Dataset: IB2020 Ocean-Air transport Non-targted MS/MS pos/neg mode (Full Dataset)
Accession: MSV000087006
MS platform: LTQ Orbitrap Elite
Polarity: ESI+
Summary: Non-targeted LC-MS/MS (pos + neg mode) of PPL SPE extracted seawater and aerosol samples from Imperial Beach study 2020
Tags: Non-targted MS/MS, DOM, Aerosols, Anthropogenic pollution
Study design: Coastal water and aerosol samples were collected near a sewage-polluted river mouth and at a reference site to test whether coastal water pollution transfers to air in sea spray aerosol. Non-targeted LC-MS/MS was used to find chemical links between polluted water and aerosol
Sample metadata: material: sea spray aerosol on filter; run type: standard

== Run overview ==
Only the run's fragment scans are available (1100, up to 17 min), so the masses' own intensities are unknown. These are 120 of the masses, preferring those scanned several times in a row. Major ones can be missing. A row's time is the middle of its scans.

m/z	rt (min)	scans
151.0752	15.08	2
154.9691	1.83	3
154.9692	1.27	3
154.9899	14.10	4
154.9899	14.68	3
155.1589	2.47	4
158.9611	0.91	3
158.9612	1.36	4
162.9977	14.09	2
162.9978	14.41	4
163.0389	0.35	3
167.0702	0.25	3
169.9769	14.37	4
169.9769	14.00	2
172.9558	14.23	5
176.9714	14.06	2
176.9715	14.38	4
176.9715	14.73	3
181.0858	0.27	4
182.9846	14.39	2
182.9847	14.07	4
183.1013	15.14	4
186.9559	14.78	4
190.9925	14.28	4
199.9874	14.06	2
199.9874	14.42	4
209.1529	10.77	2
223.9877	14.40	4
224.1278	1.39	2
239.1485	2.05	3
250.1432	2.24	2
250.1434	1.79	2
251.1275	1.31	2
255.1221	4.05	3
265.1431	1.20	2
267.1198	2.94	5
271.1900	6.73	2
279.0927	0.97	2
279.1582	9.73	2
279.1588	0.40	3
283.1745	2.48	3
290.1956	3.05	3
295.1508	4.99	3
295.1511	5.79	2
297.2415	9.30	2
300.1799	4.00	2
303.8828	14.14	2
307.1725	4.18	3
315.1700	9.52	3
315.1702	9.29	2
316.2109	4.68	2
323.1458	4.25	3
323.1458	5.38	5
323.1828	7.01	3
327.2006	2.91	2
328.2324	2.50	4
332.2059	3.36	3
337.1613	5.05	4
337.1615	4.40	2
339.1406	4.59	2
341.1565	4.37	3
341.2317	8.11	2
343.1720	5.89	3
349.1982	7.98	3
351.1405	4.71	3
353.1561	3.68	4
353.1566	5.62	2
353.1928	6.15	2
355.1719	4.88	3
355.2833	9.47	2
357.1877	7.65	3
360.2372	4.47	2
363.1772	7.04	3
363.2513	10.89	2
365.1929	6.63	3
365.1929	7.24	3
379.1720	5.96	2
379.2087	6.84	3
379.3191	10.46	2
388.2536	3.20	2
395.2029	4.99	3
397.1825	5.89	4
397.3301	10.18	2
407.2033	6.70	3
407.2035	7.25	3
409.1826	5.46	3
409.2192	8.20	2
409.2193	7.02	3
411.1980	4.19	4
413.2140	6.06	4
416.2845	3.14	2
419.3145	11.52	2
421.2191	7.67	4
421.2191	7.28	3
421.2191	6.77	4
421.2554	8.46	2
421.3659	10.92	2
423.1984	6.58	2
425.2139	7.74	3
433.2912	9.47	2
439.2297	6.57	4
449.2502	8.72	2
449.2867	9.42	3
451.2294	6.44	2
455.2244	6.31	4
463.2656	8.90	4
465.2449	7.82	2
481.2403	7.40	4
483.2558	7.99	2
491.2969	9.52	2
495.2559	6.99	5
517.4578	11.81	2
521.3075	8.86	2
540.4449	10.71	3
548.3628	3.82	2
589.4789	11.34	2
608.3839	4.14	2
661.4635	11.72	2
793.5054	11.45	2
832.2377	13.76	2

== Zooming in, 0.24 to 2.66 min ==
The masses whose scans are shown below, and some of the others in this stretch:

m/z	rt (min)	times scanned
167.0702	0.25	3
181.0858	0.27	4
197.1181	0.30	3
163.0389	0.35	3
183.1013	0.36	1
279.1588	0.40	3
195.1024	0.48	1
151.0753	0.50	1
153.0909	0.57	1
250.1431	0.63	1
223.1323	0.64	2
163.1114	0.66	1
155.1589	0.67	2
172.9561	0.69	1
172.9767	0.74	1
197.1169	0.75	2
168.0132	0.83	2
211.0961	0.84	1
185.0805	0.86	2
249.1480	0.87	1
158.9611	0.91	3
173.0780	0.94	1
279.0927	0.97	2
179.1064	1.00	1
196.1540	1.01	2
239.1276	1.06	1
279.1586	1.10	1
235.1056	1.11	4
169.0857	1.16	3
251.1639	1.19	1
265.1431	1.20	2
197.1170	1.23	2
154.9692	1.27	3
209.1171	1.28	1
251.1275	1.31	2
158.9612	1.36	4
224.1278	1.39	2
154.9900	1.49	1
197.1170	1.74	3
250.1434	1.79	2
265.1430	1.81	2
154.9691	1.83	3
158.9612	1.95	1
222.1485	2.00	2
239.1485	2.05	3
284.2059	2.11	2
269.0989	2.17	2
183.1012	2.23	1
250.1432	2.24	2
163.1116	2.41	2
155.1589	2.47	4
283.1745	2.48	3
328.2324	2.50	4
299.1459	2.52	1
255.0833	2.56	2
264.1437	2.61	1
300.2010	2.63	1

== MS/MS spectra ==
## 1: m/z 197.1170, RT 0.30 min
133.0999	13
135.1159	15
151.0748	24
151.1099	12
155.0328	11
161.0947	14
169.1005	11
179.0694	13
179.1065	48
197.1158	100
Likely Loliolide, CC1(C)CC(O)CC2(C)OC(=O)C=C12 or a close isomer (C11H16O3, [M+H]+). (p = 0.76).
Peak formulas, by exact mass:
197.1158: C11H17O3+ (precursor)
179.1065: C11H15O2+
161.0947: C11H13O+
151.1099: C10H15O+
151.0748: C9H11O2+
135.1159: C10H15+
133.0999: C10H13+
Ranked candidates for C11H16O3 [M+H]+:
Loliolide, CC1(C)CC(O)CC2(C)OC(=O)C=C12 (0.42)
none of these (0.58)

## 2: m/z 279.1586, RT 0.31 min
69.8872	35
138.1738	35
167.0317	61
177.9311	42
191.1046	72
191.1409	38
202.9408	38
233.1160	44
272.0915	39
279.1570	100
C16H23O4+; most likely C16H22O4 as [M+H]+. No structure assigned.

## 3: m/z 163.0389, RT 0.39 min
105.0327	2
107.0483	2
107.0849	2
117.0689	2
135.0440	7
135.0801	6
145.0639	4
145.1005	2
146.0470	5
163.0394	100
Tentative composition C9H7O3+. The call may need more than this one scan.

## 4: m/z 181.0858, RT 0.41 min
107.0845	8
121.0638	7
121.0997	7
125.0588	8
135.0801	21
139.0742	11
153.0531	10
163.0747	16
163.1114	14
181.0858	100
C10H13O3+; most likely C10H12O3 as [M+H]+. No structure assigned. (p = 0.83).
Peak formulas, by exact mass:
181.0858: C10H13O3+ (precursor)
163.0747: C10H11O2+
153.0531: C8H9O3+
139.0742: C8H11O2+
135.0801: C9H11O+
125.0588: C7H9O2+
121.0638: C8H9O+
107.0845: C8H11+

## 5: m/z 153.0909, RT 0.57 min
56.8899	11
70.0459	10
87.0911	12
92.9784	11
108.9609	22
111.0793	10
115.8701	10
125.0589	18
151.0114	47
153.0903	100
Ion formula C9H13O2+; adduct and structure open. A better scan would help confirm this.

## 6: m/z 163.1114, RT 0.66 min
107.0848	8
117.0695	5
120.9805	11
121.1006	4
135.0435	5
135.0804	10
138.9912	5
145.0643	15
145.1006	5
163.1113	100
C11H15O+; most likely C11H14O as [M+H]+. No structure assigned.

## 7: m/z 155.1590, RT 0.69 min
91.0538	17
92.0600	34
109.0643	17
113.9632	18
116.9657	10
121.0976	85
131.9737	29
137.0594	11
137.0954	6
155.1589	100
Not annotated.

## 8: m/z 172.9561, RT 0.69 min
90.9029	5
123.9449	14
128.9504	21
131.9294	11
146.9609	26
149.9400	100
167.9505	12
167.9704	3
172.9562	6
Reads as inorganic or metal-containing ion. (p = 0.80)

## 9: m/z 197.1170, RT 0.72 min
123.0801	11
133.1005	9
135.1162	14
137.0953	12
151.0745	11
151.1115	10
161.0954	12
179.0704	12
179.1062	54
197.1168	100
Likely Loliolide, CC1(C)CC(O)CC2(C)OC(=O)C=C12 or a close isomer (C11H16O3, [M+H]+). (p = 0.82). Class: Benzofurans.
Peak formulas, by exact mass:
197.1168: C11H17O3+ (precursor)
179.1062: C11H15O2+
161.0954: C11H13O+
151.1115: C10H15O+
151.0745: C9H11O2+
137.0953: C9H13O+
135.1162: C10H15+
133.1005: C10H13+
Ranked candidates for C11H16O3 [M+H]+:
Loliolide, CC1(C)CC(O)CC2(C)OC(=O)C=C12 (0.43)
none of these (0.57)

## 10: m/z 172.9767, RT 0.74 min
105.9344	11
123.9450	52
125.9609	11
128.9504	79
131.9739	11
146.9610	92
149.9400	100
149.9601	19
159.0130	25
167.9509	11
Reads as inorganic or metal-containing ion. (p = 0.80)

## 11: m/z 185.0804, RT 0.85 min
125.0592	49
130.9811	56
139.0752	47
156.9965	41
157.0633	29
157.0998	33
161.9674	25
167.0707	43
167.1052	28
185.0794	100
Ion formula C9H13O4+; adduct and structure open. A better scan would help confirm this.

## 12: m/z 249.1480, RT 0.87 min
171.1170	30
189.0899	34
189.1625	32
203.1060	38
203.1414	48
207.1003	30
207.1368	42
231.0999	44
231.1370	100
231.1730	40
Precursor loses H2O to 231.1370, C2H2O to 207.1368, CH2O2 to 203.1414, C2H6O to 203.1060. By mass alone: 171.1170 C13H15+.

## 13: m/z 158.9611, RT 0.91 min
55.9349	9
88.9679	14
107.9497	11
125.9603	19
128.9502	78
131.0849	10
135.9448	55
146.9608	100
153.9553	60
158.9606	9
Reads as inorganic or metal-containing ion. (p = 0.80)

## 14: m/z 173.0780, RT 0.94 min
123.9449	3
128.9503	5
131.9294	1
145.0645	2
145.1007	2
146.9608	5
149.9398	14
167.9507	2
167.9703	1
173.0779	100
Reads as inorganic or metal-containing ion. (p = 0.80)

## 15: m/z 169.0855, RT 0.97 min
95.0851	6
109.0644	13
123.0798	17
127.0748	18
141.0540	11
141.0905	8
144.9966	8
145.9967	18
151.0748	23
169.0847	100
C9H13O3+; most likely C9H12O3 as [M+H]+. No structure assigned. (p = 0.79).
Peak formulas, by exact mass:
169.0847: C9H13O3+ (precursor)
151.0748: C9H11O2+
141.0905: C8H13O2+
141.0540: C7H9O3+
127.0748: C7H11O2+
109.0644: C7H9O+
95.0851: C7H11+

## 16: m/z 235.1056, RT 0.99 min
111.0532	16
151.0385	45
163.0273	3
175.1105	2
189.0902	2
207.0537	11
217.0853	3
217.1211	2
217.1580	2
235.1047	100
C12H15N2O3+; most likely C12H14N2O3 as [M+H]+. No structure assigned. A better scan would help confirm this. (p = 0.78).
Peak formulas, by exact mass:
235.1047: C12H15N2O3+ (precursor)
151.0385: C8H7O3+

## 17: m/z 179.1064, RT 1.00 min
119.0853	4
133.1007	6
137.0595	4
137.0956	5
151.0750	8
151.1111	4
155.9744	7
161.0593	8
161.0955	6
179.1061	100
Ion formula C11H15O2+; adduct and structure open. (p = 1.00).
Peak formulas, by exact mass:
179.1061: C11H15O2+ (precursor)
161.0955: C11H13O+
151.1111: C10H15O+
151.0750: C9H11O2+
137.0956: C9H13O+
137.0595: C8H9O2+
133.1007: C10H13+
119.0853: C9H11+

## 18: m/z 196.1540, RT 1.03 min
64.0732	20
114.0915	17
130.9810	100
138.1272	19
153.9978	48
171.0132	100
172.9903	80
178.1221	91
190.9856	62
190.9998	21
Unknown.

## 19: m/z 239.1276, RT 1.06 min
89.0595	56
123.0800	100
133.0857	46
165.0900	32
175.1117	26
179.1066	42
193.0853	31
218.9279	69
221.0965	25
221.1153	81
Precursor loses C2H6O to 193.0853, C2H4O2 to 179.1066, CH2O2 + H2O to 175.1117. By mass alone: 89.0595 C4H9O2+. Commonly read as 89.0595 (polyethylene glycol unit), though other structures fit.

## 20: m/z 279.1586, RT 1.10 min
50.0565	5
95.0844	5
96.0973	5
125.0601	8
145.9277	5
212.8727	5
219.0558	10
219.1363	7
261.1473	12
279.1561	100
Ion formula C16H23O4+; adduct and structure open.

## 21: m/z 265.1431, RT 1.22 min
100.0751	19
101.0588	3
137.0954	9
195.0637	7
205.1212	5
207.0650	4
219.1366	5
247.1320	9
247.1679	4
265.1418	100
C15H21O4+; most likely C15H20O4 as [M+H]+. No structure assigned. (p = 0.84).
Peak formulas, by exact mass:
265.1418: C15H21O4+ (precursor)
247.1320: C15H19O3+
219.1366: C14H19O2+
207.0650: C11H11O4+
205.1212: C13H17O2+
195.0637: C10H11O4+
137.0954: C9H13O+
101.0588: C5H9O2+

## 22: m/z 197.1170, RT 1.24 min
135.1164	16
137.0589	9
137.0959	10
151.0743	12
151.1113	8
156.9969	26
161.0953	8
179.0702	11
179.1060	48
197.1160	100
[M+H]+ of C11H16O3; a weak lead is Loliolide, CC1(C)CC(O)CC2(C)OC(=O)C=C12 or something close to it. (p = 0.52).
Peak formulas, by exact mass:
197.1160: C11H17O3+ (precursor)
179.1060: C11H15O2+
161.0953: C11H13O+
151.1113: C10H15O+
151.0743: C9H11O2+
137.0959: C9H13O+
137.0589: C8H9O2+
135.1164: C10H15+
Ranked candidates for C11H16O3 [M+H]+:
Loliolide, CC1(C)CC(O)CC2(C)OC(=O)C=C12 (0.24)
none of these (0.76)

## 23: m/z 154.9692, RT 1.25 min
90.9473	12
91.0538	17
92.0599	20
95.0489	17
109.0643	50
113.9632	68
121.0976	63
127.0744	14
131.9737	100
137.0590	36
Reads as inorganic or metal-containing ion. (p = 0.80)

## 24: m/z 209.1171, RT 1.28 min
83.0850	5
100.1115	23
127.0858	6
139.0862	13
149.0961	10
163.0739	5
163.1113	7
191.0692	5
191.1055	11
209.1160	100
Tentative composition C12H17O3+. (p = 0.81).
Peak formulas, by exact mass:
209.1160: C12H17O3+ (precursor)
191.1055: C12H15O2+
163.1113: C11H15O+
163.0739: C10H11O2+
149.0961: C10H13O+
83.0850: C6H11+

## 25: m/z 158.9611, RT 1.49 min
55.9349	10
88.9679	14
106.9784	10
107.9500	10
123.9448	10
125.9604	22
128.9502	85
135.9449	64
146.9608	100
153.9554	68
Reads as inorganic or metal-containing ion. (p = 0.80)

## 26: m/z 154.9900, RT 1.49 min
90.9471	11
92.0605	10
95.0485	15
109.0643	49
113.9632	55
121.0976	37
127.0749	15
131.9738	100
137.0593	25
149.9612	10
Reads as iron adduct ion (FeC4H7N2O+). (p = 0.95)

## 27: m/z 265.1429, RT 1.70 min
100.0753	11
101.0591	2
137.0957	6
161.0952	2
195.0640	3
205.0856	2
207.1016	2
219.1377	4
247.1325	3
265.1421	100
C15H21O4+; most likely C15H20O4 as [M+H]+. No structure assigned. (p = 0.85).
Peak formulas, by exact mass:
265.1421: C15H21O4+ (precursor)
247.1325: C15H19O3+
219.1377: C14H19O2+
207.1016: C12H15O3+
205.0856: C12H13O3+
195.0640: C10H11O4+
161.0952: C11H13O+
137.0957: C9H13O+
101.0591: C5H9O2+

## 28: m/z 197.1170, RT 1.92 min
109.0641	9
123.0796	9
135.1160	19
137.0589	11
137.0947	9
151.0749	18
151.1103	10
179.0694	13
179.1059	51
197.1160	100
Likely Loliolide, CC1(C)CC(O)CC2(C)OC(=O)C=C12 or a close isomer (C11H16O3, [M+H]+). (p = 0.82). Class: Benzofurans.
Peak formulas, by exact mass:
197.1160: C11H17O3+ (precursor)
179.1059: C11H15O2+
151.1103: C10H15O+
151.0749: C9H11O2+
137.0947: C9H13O+
137.0589: C8H9O2+
135.1160: C10H15+
109.0641: C7H9O+
Ranked candidates for C11H16O3 [M+H]+:
Loliolide, CC1(C)CC(O)CC2(C)OC(=O)C=C12 (0.43)
none of these (0.57)

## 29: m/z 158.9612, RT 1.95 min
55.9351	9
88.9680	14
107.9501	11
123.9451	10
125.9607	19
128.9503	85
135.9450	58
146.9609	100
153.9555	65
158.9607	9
Reads as inorganic or metal-containing ion. (p = 0.80)

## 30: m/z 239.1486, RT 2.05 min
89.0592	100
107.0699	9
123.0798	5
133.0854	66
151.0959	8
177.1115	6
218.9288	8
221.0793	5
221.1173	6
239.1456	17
[M+H]+ of C10H22O6; best candidate, uncertain: pentaethylene glycol, OCCOCCOCCOCCOCCO. (p = 0.59).
Peak formulas, by exact mass:
239.1456: C10H23O6+ (precursor)
177.1115: C8H17O4+
151.0959: C6H15O4+
133.0854: C6H13O3+
107.0699: C4H11O3+
89.0592: C4H9O2+
Ranked candidates for C10H22O6 [M+H]+:
pentaethylene glycol, OCCOCCOCCOCCOCCO (0.59)
none of these (0.41)

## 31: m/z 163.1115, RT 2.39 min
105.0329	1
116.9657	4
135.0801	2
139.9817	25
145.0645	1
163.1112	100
C11H15O+; most likely C11H14O as [M+H]+. No structure assigned.

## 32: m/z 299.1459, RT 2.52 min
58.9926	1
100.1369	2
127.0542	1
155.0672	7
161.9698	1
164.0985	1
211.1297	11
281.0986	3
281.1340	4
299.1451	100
Tentative composition C13H24NaO6+. (p = 0.77).
Peak formulas, by exact mass:
299.1451: C13H24NaO6+ (precursor)
281.1340: C13H22NaO5+
211.1297: C10H20NaO3+
155.0672: C6H12NaO3+
127.0542: C10H7+

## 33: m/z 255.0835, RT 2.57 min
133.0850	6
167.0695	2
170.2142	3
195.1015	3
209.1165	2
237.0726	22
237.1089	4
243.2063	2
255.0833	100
C10H16NaO6+; most likely C10H16O6 as [M+Na]+. No structure assigned. (p = 0.83).
Peak formulas, by exact mass:
255.0833: C10H16NaO6+ (precursor)
237.0726: C10H14NaO5+
167.0695: C9H11O3+
133.0850: C6H13O3+

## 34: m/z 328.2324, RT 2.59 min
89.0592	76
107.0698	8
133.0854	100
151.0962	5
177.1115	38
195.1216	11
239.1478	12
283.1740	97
[M+NH4]+ of C14H30O7; best candidate, uncertain: CCOCCOCCOCCOCCOCCOCCO. (p = 0.63). Class: Organooxygen compounds.
Peak formulas, by exact mass:
283.1740: C12H27O7+
239.1478: C10H23O6+
195.1216: C8H19O5+
177.1115: C8H17O4+
151.0962: C6H15O4+
133.0854: C6H13O3+
107.0698: C4H11O3+
89.0592: C4H9O2+
Ranked candidates for C14H30O7 [M+NH4]+:
CCOCCOCCOCCOCCOCCOCCO (0.63)
none of these (0.37)

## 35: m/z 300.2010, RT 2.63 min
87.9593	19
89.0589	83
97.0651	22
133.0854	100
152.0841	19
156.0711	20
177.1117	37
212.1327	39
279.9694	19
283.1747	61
[M+NH4]+ of C12H26O7; a weak lead is Hexaethylene glycol, OCCOCCOCCOCCOCCOCCO or something close to it. A better scan would help confirm this. (p = 0.55).
Peak formulas, by exact mass:
283.1747: C12H27O7+
133.0854: C6H13O3+
97.0651: C6H9O+
89.0589: C4H9O2+
Ranked candidates for C12H26O7 [M+NH4]+:
Hexaethylene glycol, OCCOCCOCCOCCOCCOCCO (0.24)
none of these (0.76)

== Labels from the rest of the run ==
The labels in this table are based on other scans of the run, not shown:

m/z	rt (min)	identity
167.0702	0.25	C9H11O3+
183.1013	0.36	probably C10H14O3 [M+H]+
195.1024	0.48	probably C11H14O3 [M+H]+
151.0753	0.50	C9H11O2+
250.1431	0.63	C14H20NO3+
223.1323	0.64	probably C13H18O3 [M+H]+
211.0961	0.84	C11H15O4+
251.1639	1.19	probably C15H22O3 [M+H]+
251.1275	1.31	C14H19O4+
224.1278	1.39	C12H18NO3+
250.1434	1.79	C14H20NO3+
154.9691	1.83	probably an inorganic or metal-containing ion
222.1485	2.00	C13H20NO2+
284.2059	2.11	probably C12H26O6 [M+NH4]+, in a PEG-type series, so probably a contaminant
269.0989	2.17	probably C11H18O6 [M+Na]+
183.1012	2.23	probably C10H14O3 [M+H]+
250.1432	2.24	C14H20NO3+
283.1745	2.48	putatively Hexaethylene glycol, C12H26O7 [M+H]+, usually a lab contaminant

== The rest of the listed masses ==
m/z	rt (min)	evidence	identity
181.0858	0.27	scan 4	probably C10H12O3 [M+H]+
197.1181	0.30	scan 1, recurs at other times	likely Loliolide or an isomer, C11H16O3 [M+H]+ (perhaps background, or a peak's tail)
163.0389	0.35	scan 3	tentatively C9H7O3+
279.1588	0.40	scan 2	probably C16H22O4 [M+H]+
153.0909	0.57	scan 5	probably C9H13O2+
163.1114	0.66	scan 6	probably C11H14O [M+H]+
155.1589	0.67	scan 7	unassigned
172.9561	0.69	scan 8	probably an inorganic or metal-containing ion
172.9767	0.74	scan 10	probably an inorganic or metal-containing ion
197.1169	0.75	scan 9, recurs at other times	likely Loliolide or an isomer, C11H16O3 [M+H]+ (perhaps background, or a peak's tail)
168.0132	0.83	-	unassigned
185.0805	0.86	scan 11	probably C9H13O4+
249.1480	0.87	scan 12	unassigned
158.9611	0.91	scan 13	probably an inorganic or metal-containing ion
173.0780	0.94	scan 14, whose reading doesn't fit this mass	unassigned
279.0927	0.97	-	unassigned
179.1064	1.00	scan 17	C11H15O2+
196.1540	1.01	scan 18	unassigned
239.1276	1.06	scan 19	unassigned
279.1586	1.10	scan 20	probably C16H23O4+
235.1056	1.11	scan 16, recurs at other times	probably C12H14N2O3 [M+H]+ (perhaps background, or a peak's tail)
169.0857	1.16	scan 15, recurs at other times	probably C9H12O3 [M+H]+ (perhaps background, or a peak's tail)
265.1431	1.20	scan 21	probably C15H20O4 [M+H]+
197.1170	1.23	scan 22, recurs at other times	tentatively Loliolide or an isomer, C11H16O3 [M+H]+ (perhaps background, or a peak's tail)
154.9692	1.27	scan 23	probably an inorganic or metal-containing ion
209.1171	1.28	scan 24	tentatively C12H17O3+
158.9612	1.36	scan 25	probably an inorganic or metal-containing ion
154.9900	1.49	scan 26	probably an iron adduct ion
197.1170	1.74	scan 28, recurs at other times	likely Loliolide or an isomer, C11H16O3 [M+H]+ (perhaps background, or a peak's tail)
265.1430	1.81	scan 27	probably C15H20O4 [M+H]+
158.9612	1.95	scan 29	probably an inorganic or metal-containing ion
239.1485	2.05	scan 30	tentatively pentaethylene glycol, C10H22O6 [M+H]+, usually a lab contaminant
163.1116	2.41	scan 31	probably C11H14O [M+H]+
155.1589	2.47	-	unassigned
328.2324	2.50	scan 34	tentatively CCOCCOCCOCCOCCOCCOCCO, C14H30O7 [M+NH4]+, usually a lab contaminant
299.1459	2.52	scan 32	tentatively C13H24NaO6+
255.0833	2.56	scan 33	probably C10H16O6 [M+Na]+
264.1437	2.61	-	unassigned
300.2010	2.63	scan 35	tentatively Hexaethylene glycol or an isomer, C12H26O7 [M+NH4]+, usually a lab contaminant